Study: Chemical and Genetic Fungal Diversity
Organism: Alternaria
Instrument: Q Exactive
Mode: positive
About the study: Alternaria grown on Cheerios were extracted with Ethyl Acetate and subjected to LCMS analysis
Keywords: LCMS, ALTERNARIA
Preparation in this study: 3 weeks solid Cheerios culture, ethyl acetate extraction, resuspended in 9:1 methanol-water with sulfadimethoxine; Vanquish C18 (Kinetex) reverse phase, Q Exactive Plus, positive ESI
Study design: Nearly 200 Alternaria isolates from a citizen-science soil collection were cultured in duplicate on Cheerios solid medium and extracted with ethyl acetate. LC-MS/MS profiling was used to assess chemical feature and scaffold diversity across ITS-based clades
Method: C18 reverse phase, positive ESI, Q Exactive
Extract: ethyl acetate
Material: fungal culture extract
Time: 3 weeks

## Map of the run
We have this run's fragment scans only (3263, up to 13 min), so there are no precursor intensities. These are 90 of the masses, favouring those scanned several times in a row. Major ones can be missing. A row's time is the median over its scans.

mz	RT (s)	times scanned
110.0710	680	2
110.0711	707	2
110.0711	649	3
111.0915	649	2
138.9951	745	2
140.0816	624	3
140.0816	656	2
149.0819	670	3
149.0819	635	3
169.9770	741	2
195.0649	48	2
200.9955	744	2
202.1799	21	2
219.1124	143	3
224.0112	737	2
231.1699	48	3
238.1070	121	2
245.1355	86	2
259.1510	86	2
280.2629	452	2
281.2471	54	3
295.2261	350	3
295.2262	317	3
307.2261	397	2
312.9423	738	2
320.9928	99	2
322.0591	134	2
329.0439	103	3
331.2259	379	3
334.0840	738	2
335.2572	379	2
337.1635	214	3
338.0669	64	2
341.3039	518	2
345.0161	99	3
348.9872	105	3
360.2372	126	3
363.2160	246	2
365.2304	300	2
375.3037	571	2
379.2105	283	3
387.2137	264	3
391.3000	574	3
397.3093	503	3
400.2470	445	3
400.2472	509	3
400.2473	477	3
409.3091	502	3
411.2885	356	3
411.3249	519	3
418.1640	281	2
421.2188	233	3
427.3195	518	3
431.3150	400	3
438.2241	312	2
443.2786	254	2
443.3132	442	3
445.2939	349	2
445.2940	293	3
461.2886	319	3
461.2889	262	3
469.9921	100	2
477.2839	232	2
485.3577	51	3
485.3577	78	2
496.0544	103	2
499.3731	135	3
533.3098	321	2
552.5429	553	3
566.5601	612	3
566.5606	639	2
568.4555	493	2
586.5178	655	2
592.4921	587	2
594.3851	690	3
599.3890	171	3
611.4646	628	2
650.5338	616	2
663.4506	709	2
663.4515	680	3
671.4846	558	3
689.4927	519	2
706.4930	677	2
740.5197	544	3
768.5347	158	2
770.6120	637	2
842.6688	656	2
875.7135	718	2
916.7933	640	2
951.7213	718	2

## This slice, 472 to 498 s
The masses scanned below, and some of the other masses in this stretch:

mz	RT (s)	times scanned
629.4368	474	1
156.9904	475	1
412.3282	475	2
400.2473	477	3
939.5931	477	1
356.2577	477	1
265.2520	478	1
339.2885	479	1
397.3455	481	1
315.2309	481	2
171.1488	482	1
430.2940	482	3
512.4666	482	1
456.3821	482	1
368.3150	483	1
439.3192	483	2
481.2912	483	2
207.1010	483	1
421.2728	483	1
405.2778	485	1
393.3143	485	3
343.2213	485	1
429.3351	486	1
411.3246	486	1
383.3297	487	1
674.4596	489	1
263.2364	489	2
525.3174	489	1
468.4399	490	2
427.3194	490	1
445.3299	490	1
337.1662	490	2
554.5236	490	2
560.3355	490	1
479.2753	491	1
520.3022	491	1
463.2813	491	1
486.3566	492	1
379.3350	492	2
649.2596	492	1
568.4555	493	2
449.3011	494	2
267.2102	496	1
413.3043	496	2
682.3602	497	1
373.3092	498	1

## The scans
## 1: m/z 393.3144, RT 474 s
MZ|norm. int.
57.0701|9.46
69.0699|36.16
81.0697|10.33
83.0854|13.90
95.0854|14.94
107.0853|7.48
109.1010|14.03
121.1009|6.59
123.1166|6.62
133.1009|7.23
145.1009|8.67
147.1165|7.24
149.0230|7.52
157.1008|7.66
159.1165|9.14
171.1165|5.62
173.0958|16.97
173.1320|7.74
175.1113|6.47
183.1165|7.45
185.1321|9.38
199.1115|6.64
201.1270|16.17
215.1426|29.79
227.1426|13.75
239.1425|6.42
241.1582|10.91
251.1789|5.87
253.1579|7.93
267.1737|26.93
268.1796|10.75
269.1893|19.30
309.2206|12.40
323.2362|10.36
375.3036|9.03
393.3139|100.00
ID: Ion formula C28H41O+; adduct and structure open. This scan alone may not settle the call.
Peak assignments:
  57.0701: C4H9+
  69.0699: C5H9+
  81.0697: C6H9+
  83.0854: C6H11+
  95.0854: C7H11+
  107.0853: C8H11+
  109.1010: C8H13+
  123.1166: C9H15+
  133.1009: C10H13+
  145.1009: C11H13+
  147.1165: C11H15+
  157.1008: C12H13+
  159.1165: C12H15+
  171.1165: C13H15+
  173.0958: C12H13O+
  173.1320: C13H17+
  175.1113: C12H15O+
  183.1165: C14H15+
  185.1321: C14H17+
  199.1115: C14H15O+
  201.1270: C14H17O+
  215.1426: C15H19O+
  227.1426: C16H19O+
  239.1425: C17H19O+
  241.1582: C17H21O+
  251.1789: C19H23+
  253.1579: C18H21O+
  267.1737: C19H23O+
  269.1893: C19H25O+
  309.2206: C22H29O+
  323.2362: C23H31O+
  375.3036: C28H39+
  393.3139: C28H41O+ (precursor)

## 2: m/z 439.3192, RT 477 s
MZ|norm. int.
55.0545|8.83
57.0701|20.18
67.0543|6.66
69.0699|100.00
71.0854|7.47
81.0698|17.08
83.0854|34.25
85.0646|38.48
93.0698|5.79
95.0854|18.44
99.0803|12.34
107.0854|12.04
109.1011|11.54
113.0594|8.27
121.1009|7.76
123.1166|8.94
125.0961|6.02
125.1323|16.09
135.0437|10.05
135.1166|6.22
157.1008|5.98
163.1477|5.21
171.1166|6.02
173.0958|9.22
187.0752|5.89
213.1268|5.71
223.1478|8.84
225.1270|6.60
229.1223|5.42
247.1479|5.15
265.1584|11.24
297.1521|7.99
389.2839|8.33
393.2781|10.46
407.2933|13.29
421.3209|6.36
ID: Ion formula C29H43O3+; adduct and structure open.
Peak assignments:
  55.0545: C4H7+
  57.0701: C4H9+
  67.0543: C5H7+
  69.0699: C5H9+
  71.0854: C5H11+
  81.0698: C6H9+
  83.0854: C6H11+
  85.0646: C5H9O+
  93.0698: C7H9+
  95.0854: C7H11+
  99.0803: C6H11O+
  107.0854: C8H11+
  109.1011: C8H13+
  113.0594: C6H9O2+
  123.1166: C9H15+
  125.0961: C8H13O+
  125.1323: C9H17+
  135.0437: C8H7O2+
  135.1166: C10H15+
  157.1008: C12H13+
  163.1477: C12H19+
  171.1166: C13H15+
  173.0958: C12H13O+
  187.0752: C12H11O2+
  213.1268: C15H17O+
  223.1478: C17H19+
  225.1270: C16H17O+
  229.1223: C15H17O2+
  265.1584: C19H21O+
  389.2839: C28H37O+
  393.2781: C27H37O2+
  407.2933: C28H39O2+
Candidates for C29H44O4 [M+H-H2O]+, with the chance of each:
  COC1C2=CC(=O)CCC2(C)C2CCC3(C)C(=C2C1O)C(O)CC3C(C)C=CC(C)C(C)C, p=16%
  other, p=84%

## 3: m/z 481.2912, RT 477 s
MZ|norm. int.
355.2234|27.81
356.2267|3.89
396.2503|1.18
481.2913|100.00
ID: C28H42NaO5+; most likely C28H42O5 as [M+Na]+. No structure assigned. Class: Prenol lipids.
Peak assignments:
  355.2234: C21H32NaO3+
  481.2913: C28H42NaO5+ (precursor)

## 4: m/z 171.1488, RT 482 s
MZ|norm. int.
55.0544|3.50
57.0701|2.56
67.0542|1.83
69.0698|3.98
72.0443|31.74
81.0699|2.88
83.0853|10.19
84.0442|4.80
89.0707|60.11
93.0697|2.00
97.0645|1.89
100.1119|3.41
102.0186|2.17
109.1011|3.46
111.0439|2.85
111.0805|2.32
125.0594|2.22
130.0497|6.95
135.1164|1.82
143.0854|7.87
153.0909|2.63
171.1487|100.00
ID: [M+H]+ of C9H18N2O; best candidate, uncertain: 3-Cyclohexyl-1,1-dimethylurea, CN(C)C(=O)NC1CCCCC1.
Peak assignments:
  55.0544: C4H7+
  57.0701: C4H9+
  69.0698: C5H9+
  72.0443: C3H6NO+
  81.0699: C6H9+
  83.0853: C6H11+
  84.0442: C4H6NO+
  89.0707: C3H9N2O+
  100.1119: C6H14N+
  109.1011: C8H13+
  171.1487: C9H19N2O+ (precursor)
Candidates for C9H18N2O [M+H]+, with the chance of each:
  3-Cyclohexyl-1,1-dimethylurea, CN(C)C(=O)NC1CCCCC1, p=62%
  other, p=38%

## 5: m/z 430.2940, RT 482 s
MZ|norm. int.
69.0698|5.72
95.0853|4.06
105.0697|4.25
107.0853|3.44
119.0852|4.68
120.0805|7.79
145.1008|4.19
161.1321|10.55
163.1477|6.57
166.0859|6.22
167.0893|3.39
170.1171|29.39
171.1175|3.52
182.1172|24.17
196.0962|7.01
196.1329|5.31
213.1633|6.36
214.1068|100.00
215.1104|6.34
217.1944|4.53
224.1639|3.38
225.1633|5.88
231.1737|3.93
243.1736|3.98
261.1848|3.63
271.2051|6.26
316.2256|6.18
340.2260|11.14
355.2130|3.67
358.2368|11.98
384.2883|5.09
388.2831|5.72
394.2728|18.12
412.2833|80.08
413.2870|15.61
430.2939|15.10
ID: Level 2: C26H39NO4 | [M+H]+ | CCC(C)c1c(O)c(C(=O)C2C3C(C)CC(C)CC3C=CC2C2(C)OC2C)c(O)n1C.
Peak assignments:
  69.0698: C5H9+
  95.0853: C7H11+
  105.0697: C8H9+
  107.0853: C8H11+
  119.0852: C9H11+
  145.1008: C11H13+
  161.1321: C12H17+
  163.1477: C12H19+
  170.1171: C9H16NO2+ (piece *c1c(O)c(C(C)CC)n(C)c1O)
  182.1172: C10H16NO2+
  196.0962: C10H14NO3+ (piece *C(=O)c1c(O)c(C(C)CC)n(C)c1O)
  196.1329: C11H18NO2+
  213.1633: C16H21+
  214.1068: C10H16NO4+
  217.1944: C16H25+
  224.1639: C13H22NO2+
  225.1633: C17H21+
  231.1737: C16H23O+
  243.1736: C17H23O+
  261.1848: C17H25O2+ (piece *C(=O)C1C2C(C)CC(C)CC2C=CC1C1(C)OC1C)
  316.2256: C20H30NO2+
  340.2260: C22H30NO2+
  358.2368: C22H32NO3+ (piece *C1C=CC2CC(C)CC(C)C2C1C(=O)c1c(O)c(C(C)CC)n(C)c1O)
  384.2883: C25H38NO2+
  388.2831: C24H38NO3+
  394.2728: C26H36NO2+
  412.2833: C26H38NO3+
  430.2939: C26H40NO4+ (precursor)

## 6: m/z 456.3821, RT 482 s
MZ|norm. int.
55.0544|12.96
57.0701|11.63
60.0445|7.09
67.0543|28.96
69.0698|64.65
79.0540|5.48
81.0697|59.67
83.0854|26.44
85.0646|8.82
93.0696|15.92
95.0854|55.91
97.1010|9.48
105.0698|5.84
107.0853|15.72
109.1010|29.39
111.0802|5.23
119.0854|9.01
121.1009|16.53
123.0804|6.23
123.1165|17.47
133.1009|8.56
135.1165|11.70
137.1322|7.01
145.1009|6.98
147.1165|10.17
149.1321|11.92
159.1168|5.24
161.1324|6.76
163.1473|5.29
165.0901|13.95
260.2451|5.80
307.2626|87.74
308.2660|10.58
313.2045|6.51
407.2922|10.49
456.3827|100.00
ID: Best ion formula, uncertain: C30H50NO2+.
Peak assignments:
  55.0544: C4H7+
  57.0701: C4H9+
  60.0445: C2H6NO+
  67.0543: C5H7+
  69.0698: C5H9+
  79.0540: C6H7+
  81.0697: C6H9+
  83.0854: C6H11+
  85.0646: C5H9O+
  93.0696: C7H9+
  95.0854: C7H11+
  97.1010: C7H13+
  105.0698: C8H9+
  107.0853: C8H11+
  109.1010: C8H13+
  111.0802: C7H11O+
  119.0854: C9H11+
  123.0804: C8H11O+
  123.1165: C9H15+
  133.1009: C10H13+
  135.1165: C10H15+
  137.1322: C10H17+
  145.1009: C11H13+
  147.1165: C11H15+
  149.1321: C11H17+
  159.1168: C12H15+
  161.1324: C12H17+
  163.1473: C12H19+
  165.0901: C10H13O2+
  307.2626: C20H35O2+
  456.3827: C30H50NO2+ (precursor)

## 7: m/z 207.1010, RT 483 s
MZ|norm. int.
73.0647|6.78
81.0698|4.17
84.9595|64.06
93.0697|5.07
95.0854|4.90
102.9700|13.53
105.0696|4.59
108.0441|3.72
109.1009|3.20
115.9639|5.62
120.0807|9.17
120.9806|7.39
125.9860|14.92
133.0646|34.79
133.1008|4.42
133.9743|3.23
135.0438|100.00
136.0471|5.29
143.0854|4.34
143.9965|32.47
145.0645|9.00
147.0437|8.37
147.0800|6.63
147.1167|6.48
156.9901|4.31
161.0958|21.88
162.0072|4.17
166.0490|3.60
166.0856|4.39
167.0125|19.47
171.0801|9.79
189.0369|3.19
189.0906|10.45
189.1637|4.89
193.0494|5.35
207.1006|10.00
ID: Ion formula C12H15O3+; adduct and structure open.
Peak assignments:
  73.0647: C4H9O+
  81.0698: C6H9+
  93.0697: C7H9+
  95.0854: C7H11+
  105.0696: C8H9+
  133.0646: C9H9O+
  133.1008: C10H13+
  135.0438: C8H7O2+
  143.0854: C11H11+
  145.0645: C10H9O+
  147.0437: C9H7O2+
  147.0800: C10H11O+
  161.0958: C11H13O+
  171.0801: C12H11O+
  189.0906: C12H13O2+
  207.1006: C12H15O3+ (precursor)

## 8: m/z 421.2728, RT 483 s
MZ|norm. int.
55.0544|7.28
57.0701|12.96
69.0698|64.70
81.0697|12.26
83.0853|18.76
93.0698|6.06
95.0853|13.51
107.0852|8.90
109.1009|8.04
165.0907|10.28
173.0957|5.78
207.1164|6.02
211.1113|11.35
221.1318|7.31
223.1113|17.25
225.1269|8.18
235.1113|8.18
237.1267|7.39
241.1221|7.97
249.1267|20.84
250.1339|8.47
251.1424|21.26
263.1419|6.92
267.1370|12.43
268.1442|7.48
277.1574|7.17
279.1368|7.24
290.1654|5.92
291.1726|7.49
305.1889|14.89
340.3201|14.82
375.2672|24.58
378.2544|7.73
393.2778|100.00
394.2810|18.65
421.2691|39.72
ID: Best ion formula, uncertain: C28H37O3+.
Peak assignments:
  55.0544: C4H7+
  57.0701: C4H9+
  69.0698: C5H9+
  81.0697: C6H9+
  83.0853: C6H11+
  93.0698: C7H9+
  95.0853: C7H11+
  107.0852: C8H11+
  109.1009: C8H13+
  165.0907: C10H13O2+
  173.0957: C12H13O+
  207.1164: C16H15+
  211.1113: C15H15O+
  221.1318: C17H17+
  223.1113: C16H15O+
  225.1269: C16H17O+
  235.1113: C17H15O+
  237.1267: C17H17O+
  241.1221: C16H17O2+
  249.1267: C18H17O+
  251.1424: C18H19O+
  263.1419: C19H19O+
  267.1370: C18H19O2+
  277.1574: C20H21O+
  279.1368: C19H19O2+
  305.1889: C22H25O+
  375.2672: C27H35O+
  393.2778: C27H37O2+
  421.2691: C28H37O3+ (precursor)

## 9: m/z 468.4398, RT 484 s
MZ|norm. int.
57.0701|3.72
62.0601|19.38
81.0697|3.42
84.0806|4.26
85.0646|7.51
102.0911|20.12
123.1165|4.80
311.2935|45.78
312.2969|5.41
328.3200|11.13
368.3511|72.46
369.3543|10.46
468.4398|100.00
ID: [M+H]+ of C29H57NO3; probably CCCCCCCCCCCCCCCCCC(=O)OCCN1C(C)(C)CC(O)CC1(C)C or a near isomer. Class: Fatty Acyls.
Peak assignments:
  57.0701: C4H9+
  62.0601: C2H8NO+
  81.0697: C6H9+
  84.0806: C5H10N+
  85.0646: C5H9O+
  102.0911: C5H12NO+
  123.1165: C9H15+
  311.2935: C20H39O2+
  328.3200: C20H42NO2+
  368.3511: C23H46NO2+
  468.4398: C29H58NO3+ (precursor)

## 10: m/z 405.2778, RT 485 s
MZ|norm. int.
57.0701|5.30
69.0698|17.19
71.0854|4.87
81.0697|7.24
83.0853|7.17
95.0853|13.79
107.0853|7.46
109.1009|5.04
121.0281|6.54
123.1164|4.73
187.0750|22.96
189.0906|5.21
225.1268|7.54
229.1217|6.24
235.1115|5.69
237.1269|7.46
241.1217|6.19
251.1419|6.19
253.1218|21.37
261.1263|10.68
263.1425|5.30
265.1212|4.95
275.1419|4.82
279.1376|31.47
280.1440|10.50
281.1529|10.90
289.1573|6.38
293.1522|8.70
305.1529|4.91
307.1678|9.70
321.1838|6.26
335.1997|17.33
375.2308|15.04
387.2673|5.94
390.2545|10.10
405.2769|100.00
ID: Best ion formula, uncertain: C28H37O2+.
Peak assignments:
  57.0701: C4H9+
  69.0698: C5H9+
  71.0854: C5H11+
  81.0697: C6H9+
  83.0853: C6H11+
  95.0853: C7H11+
  107.0853: C8H11+
  109.1009: C8H13+
  121.0281: C7H5O2+
  123.1164: C9H15+
  187.0750: C12H11O2+
  189.0906: C12H13O2+
  225.1268: C16H17O+
  229.1217: C15H17O2+
  235.1115: C17H15O+
  237.1269: C17H17O+
  241.1217: C16H17O2+
  251.1419: C18H19O+
  253.1218: C17H17O2+
  261.1263: C19H17O+
  263.1425: C19H19O+
  265.1212: C18H17O2+
  275.1419: C20H19O+
  279.1376: C19H19O2+
  281.1529: C19H21O2+
  289.1573: C21H21O+
  293.1522: C20H21O2+
  305.1529: C21H21O2+
  307.1678: C21H23O2+
  321.1838: C22H25O2+
  335.1997: C23H27O2+
  375.2308: C26H31O2+
  387.2673: C28H35O+
  390.2545: C27H34O2+•
  405.2769: C28H37O2+ (precursor)

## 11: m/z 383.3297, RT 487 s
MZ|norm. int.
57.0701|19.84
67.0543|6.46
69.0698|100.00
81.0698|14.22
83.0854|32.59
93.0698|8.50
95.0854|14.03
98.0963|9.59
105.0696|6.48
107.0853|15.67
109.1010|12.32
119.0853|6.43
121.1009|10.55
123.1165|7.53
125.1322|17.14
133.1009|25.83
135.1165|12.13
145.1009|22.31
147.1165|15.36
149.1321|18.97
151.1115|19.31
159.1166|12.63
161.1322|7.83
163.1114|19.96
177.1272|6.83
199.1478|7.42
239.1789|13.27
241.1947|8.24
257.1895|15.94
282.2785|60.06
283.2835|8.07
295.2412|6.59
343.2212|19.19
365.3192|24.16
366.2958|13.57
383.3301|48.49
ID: Ion formula C27H43O+; adduct and structure open.
Peak assignments:
  57.0701: C4H9+
  67.0543: C5H7+
  69.0698: C5H9+
  81.0698: C6H9+
  83.0854: C6H11+
  93.0698: C7H9+
  95.0854: C7H11+
  105.0696: C8H9+
  107.0853: C8H11+
  109.1010: C8H13+
  119.0853: C9H11+
  123.1165: C9H15+
  125.1322: C9H17+
  133.1009: C10H13+
  135.1165: C10H15+
  145.1009: C11H13+
  147.1165: C11H15+
  149.1321: C11H17+
  151.1115: C10H15O+
  159.1166: C12H15+
  161.1322: C12H17+
  163.1114: C11H15O+
  177.1272: C12H17O+
  199.1478: C15H19+
  239.1789: C18H23+
  241.1947: C18H25+
  257.1895: C18H25O+
  295.2412: C22H31+
  365.3192: C27H41+
  383.3301: C27H43O+ (precursor)

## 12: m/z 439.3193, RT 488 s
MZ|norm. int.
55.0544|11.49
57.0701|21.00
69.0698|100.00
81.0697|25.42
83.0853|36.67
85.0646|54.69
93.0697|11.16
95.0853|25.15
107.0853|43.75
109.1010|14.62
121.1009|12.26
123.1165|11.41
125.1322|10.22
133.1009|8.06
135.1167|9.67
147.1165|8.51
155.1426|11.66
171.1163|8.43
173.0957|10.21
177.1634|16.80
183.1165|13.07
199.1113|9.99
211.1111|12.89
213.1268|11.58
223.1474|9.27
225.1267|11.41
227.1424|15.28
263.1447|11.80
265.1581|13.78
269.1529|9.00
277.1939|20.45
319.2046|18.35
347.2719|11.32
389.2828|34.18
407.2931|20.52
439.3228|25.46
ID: Best ion formula, uncertain: C29H43O3+.
Peak assignments:
  55.0544: C4H7+
  57.0701: C4H9+
  69.0698: C5H9+
  81.0697: C6H9+
  83.0853: C6H11+
  85.0646: C5H9O+
  93.0697: C7H9+
  95.0853: C7H11+
  107.0853: C8H11+
  109.1010: C8H13+
  123.1165: C9H15+
  125.1322: C9H17+
  133.1009: C10H13+
  135.1167: C10H15+
  147.1165: C11H15+
  155.1426: C10H19O+
  171.1163: C13H15+
  173.0957: C12H13O+
  177.1634: C13H21+
  183.1165: C14H15+
  199.1113: C14H15O+
  211.1111: C15H15O+
  213.1268: C15H17O+
  223.1474: C17H19+
  225.1267: C16H17O+
  227.1424: C16H19O+
  265.1581: C19H21O+
  269.1529: C18H21O2+
  277.1939: C21H25+
  347.2719: C26H35+
  389.2828: C28H37O+
  407.2931: C28H39O2+
  439.3228: C29H43O3+ (precursor)

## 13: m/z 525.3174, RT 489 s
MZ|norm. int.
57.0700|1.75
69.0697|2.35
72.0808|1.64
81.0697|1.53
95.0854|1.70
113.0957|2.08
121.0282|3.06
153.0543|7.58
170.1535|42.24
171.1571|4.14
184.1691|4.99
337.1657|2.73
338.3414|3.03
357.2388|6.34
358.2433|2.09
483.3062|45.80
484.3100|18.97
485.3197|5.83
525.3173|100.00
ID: Best ion formula, uncertain: C30H46NaO6+.

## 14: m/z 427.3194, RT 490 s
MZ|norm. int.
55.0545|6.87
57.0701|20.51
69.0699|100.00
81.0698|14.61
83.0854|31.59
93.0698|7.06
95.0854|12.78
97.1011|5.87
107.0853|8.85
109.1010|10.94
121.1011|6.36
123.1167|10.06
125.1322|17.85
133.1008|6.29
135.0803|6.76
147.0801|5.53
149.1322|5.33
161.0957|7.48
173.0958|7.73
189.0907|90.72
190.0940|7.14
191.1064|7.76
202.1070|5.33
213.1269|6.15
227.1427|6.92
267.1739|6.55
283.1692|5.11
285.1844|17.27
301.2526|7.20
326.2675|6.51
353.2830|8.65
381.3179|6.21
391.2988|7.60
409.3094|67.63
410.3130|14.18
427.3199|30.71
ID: C28H43O3+; most likely C28H42O3 as [M+H]+. No structure assigned. Class: Steroids and steroid derivatives.
Peak assignments:
  55.0545: C4H7+
  57.0701: C4H9+
  69.0699: C5H9+
  81.0698: C6H9+
  83.0854: C6H11+
  93.0698: C7H9+
  95.0854: C7H11+
  97.1011: C7H13+
  107.0853: C8H11+
  109.1010: C8H13+
  123.1167: C9H15+
  125.1322: C9H17+
  133.1008: C10H13+
  135.0803: C9H11O+
  147.0801: C10H11O+
  149.1322: C11H17+
  161.0957: C11H13O+
  173.0958: C12H13O+
  189.0907: C12H13O2+
  191.1064: C12H15O2+
  213.1269: C15H17O+
  227.1427: C16H19O+
  267.1739: C19H23O+
  283.1692: C19H23O2+
  285.1844: C19H25O2+
  301.2526: C21H33O+
  353.2830: C25H37O+
  391.2988: C28H39O+
  409.3094: C28H41O2+
  427.3199: C28H43O3+ (precursor)
Candidates for C28H42O3 [M+H]+, with the chance of each:
  5,8-Epidioxyergosta-6,9(11),22-trien-3-ol, CC(C)C(C)C=CC(C)C1CCC2C34C=CC5(CC(O)CCC5(C)C3=CCC12C)OO4, p=7%
  CC(C)C(C)C=CC(C)C1CCC2C3C(=O)C4OC45CC(O)CCC5(C)C3=CCC12C, p=6%
  other, p=87%

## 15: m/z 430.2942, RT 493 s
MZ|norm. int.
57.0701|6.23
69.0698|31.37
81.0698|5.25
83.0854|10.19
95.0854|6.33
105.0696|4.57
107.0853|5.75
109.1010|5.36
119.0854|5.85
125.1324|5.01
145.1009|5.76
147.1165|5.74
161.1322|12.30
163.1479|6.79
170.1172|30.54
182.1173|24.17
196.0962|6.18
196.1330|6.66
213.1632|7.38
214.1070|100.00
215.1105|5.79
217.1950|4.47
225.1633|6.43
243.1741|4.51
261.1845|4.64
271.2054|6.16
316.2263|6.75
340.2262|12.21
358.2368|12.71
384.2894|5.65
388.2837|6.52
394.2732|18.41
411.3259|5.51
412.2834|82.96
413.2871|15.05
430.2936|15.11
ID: [M+H]+ of C26H39NO4; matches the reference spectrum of Cn1c(O)c(C(=O)C2C3C(C)CC(C)CC3C=CC2C2(C)OC2C)c(O)c1C(C)CC.
Peak assignments:
  57.0701: C4H9+ (piece *C(C)CC)
  69.0698: C5H9+
  81.0698: C6H9+
  95.0854: C7H11+
  105.0696: C8H9+
  107.0853: C8H11+
  109.1010: C8H13+
  119.0854: C9H11+
  145.1009: C11H13+
  147.1165: C11H15+
  161.1322: C12H17+
  163.1479: C12H19+
  170.1172: C9H16NO2+ (piece *c1c(O)c(C(C)CC)n(C)c1O)
  182.1173: C10H16NO2+
  196.0962: C10H14NO3+ (piece *C(=O)c1c(O)c(C(C)CC)n(C)c1O)
  196.1330: C11H18NO2+
  213.1632: C16H21+
  214.1070: C10H16NO4+
  217.1950: C16H25+
  225.1633: C17H21+
  243.1741: C17H23O+
  261.1845: C17H25O2+ (piece *C(=O)C1C2C(C)CC(C)CC2C=CC1C1(C)OC1C)
  316.2263: C20H30NO2+
  340.2262: C22H30NO2+
  358.2368: C22H32NO3+ (piece *C1C=CC2CC(C)CC(C)C2C1C(=O)c1c(O)c(C(C)CC)n(C)c1O)
  384.2894: C25H38NO2+
  388.2837: C24H38NO3+
  394.2732: C26H36NO2+
  412.2834: C26H38NO3+
  430.2936: C26H40NO4+ (precursor)

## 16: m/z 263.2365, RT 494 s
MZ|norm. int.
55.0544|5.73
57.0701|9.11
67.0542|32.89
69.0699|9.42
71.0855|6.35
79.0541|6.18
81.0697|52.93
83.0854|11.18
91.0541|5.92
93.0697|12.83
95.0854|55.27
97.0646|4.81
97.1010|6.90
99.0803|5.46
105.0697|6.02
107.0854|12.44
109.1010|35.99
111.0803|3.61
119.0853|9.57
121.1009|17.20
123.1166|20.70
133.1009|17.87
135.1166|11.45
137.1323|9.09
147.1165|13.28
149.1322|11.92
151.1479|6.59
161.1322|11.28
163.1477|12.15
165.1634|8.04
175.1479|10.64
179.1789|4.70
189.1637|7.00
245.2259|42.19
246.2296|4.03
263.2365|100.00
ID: Ion formula C18H31O+; adduct and structure open. Class: Fatty Acyls.
Peak assignments:
  55.0544: C4H7+
  57.0701: C4H9+
  67.0542: C5H7+
  69.0699: C5H9+
  71.0855: C5H11+
  79.0541: C6H7+
  81.0697: C6H9+
  83.0854: C6H11+
  91.0541: C7H7+
  93.0697: C7H9+
  95.0854: C7H11+
  97.0646: C6H9O+
  97.1010: C7H13+
  99.0803: C6H11O+
  105.0697: C8H9+
  107.0854: C8H11+
  109.1010: C8H13+
  111.0803: C7H11O+
  119.0853: C9H11+
  123.1166: C9H15+
  133.1009: C10H13+
  135.1166: C10H15+
  137.1323: C10H17+
  147.1165: C11H15+
  149.1322: C11H17+
  151.1479: C11H19+
  161.1322: C12H17+
  163.1477: C12H19+
  165.1634: C12H21+
  175.1479: C13H19+
  179.1789: C13H23+
  189.1637: C14H21+
  245.2259: C18H29+
  263.2365: C18H31O+ (precursor)

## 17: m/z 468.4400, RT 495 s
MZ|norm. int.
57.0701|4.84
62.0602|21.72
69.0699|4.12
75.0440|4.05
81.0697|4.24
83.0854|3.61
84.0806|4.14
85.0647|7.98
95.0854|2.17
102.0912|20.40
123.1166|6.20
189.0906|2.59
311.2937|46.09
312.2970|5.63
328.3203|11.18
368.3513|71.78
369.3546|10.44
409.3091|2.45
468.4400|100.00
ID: [M+H]+ of C29H57NO3; probably CCCCCCCCCCCCCCCCCC(=O)OCCN1C(C)(C)CC(O)CC1(C)C or a near isomer. Class: Fatty Acyls.
Peak assignments:
  57.0701: C4H9+
  62.0602: C2H8NO+
  69.0699: C5H9+
  75.0440: C3H7O2+
  81.0697: C6H9+
  83.0854: C6H11+
  84.0806: C5H10N+
  85.0647: C5H9O+
  102.0912: C5H12NO+
  123.1166: C9H15+
  311.2937: C20H39O2+
  328.3203: C20H42NO2+
  368.3513: C23H46NO2+
  468.4400: C29H58NO3+ (precursor)

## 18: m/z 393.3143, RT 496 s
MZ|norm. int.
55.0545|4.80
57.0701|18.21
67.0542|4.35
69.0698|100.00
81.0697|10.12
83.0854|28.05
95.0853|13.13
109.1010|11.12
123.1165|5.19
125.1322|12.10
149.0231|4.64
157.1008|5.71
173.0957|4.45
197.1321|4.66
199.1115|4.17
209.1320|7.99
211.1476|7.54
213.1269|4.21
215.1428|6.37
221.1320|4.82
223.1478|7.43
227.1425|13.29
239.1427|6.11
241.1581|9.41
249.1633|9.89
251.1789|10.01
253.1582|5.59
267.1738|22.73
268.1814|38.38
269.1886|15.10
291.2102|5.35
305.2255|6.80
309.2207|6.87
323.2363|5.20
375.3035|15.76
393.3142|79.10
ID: Ion formula C28H41O+; adduct and structure open.
Peak assignments:
  55.0545: C4H7+
  57.0701: C4H9+
  67.0542: C5H7+
  69.0698: C5H9+
  81.0697: C6H9+
  83.0854: C6H11+
  95.0853: C7H11+
  109.1010: C8H13+
  123.1165: C9H15+
  125.1322: C9H17+
  157.1008: C12H13+
  173.0957: C12H13O+
  197.1321: C15H17+
  199.1115: C14H15O+
  209.1320: C16H17+
  211.1476: C16H19+
  213.1269: C15H17O+
  215.1428: C15H19O+
  221.1320: C17H17+
  223.1478: C17H19+
  227.1425: C16H19O+
  239.1427: C17H19O+
  241.1581: C17H21O+
  249.1633: C19H21+
  251.1789: C19H23+
  253.1582: C18H21O+
  267.1738: C19H23O+
  268.1814: C19H24O+•
  269.1886: C19H25O+
  291.2102: C22H27+
  305.2255: C23H29+
  309.2207: C22H29O+
  323.2363: C23H31O+
  375.3035: C28H39+
  393.3142: C28H41O+ (precursor)

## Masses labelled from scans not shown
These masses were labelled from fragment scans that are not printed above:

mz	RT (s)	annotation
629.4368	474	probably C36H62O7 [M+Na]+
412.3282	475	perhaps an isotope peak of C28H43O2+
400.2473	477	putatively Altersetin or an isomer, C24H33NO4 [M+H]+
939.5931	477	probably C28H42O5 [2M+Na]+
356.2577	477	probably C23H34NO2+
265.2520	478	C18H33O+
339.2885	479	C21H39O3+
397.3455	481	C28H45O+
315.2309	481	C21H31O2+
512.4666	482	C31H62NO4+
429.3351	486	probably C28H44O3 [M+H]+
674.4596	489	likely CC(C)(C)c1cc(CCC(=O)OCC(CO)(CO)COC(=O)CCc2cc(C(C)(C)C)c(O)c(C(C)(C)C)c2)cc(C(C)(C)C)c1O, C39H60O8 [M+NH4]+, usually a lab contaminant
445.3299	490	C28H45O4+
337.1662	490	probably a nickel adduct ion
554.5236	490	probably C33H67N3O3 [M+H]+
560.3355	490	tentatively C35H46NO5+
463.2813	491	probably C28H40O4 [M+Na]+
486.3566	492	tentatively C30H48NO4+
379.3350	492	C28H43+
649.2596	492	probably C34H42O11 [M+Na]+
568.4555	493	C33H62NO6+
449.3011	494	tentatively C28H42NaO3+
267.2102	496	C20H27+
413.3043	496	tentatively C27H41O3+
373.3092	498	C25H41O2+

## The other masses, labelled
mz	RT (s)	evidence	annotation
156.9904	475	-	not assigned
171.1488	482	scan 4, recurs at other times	tentatively 3-Cyclohexyl-1,1-dimethylurea, C9H18N2O [M+H]+ (perhaps background, or a peak's tail)
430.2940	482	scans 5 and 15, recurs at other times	putatively CCC(C)c1c(O)c(C(=O)C2C3C(C)CC(C)CC3C=CC2C2(C)OC2C)c(O)n1C, C26H39NO4 [M+H]+ (perhaps background, or a peak's tail)
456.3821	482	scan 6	tentatively C30H50NO2+
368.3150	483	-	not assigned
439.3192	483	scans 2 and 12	C29H43O3+
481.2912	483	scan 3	probably C28H42O5 [M+Na]+
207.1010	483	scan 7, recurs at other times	C12H15O3+ (perhaps background, or a peak's tail)
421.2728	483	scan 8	tentatively C28H37O3+
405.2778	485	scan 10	tentatively C28H37O2+
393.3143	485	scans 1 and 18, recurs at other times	probably C28H41O+ (perhaps background, or a peak's tail)
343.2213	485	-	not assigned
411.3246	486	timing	probably [M+H-H2O]+ of the molecule that gives 429.3351 (C28H44O3)
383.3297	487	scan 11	C27H43O+
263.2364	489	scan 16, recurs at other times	C18H31O+ (perhaps background, or a peak's tail)
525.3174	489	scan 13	tentatively C30H46NaO6+
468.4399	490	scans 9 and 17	likely CCCCCCCCCCCCCCCCCC(=O)OCCN1C(C)(C)CC(O)CC1(C)C or an isomer, C29H57NO3 [M+H]+, usually a lab contaminant
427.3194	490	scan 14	probably C28H42O3 [M+H]+
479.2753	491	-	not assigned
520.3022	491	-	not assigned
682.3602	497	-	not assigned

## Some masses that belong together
- At 486 s, 2 masses probably come from one molecule, C28H44O3: 429.3351 [M+H]+ and 411.3246 [M+H-H2O]+.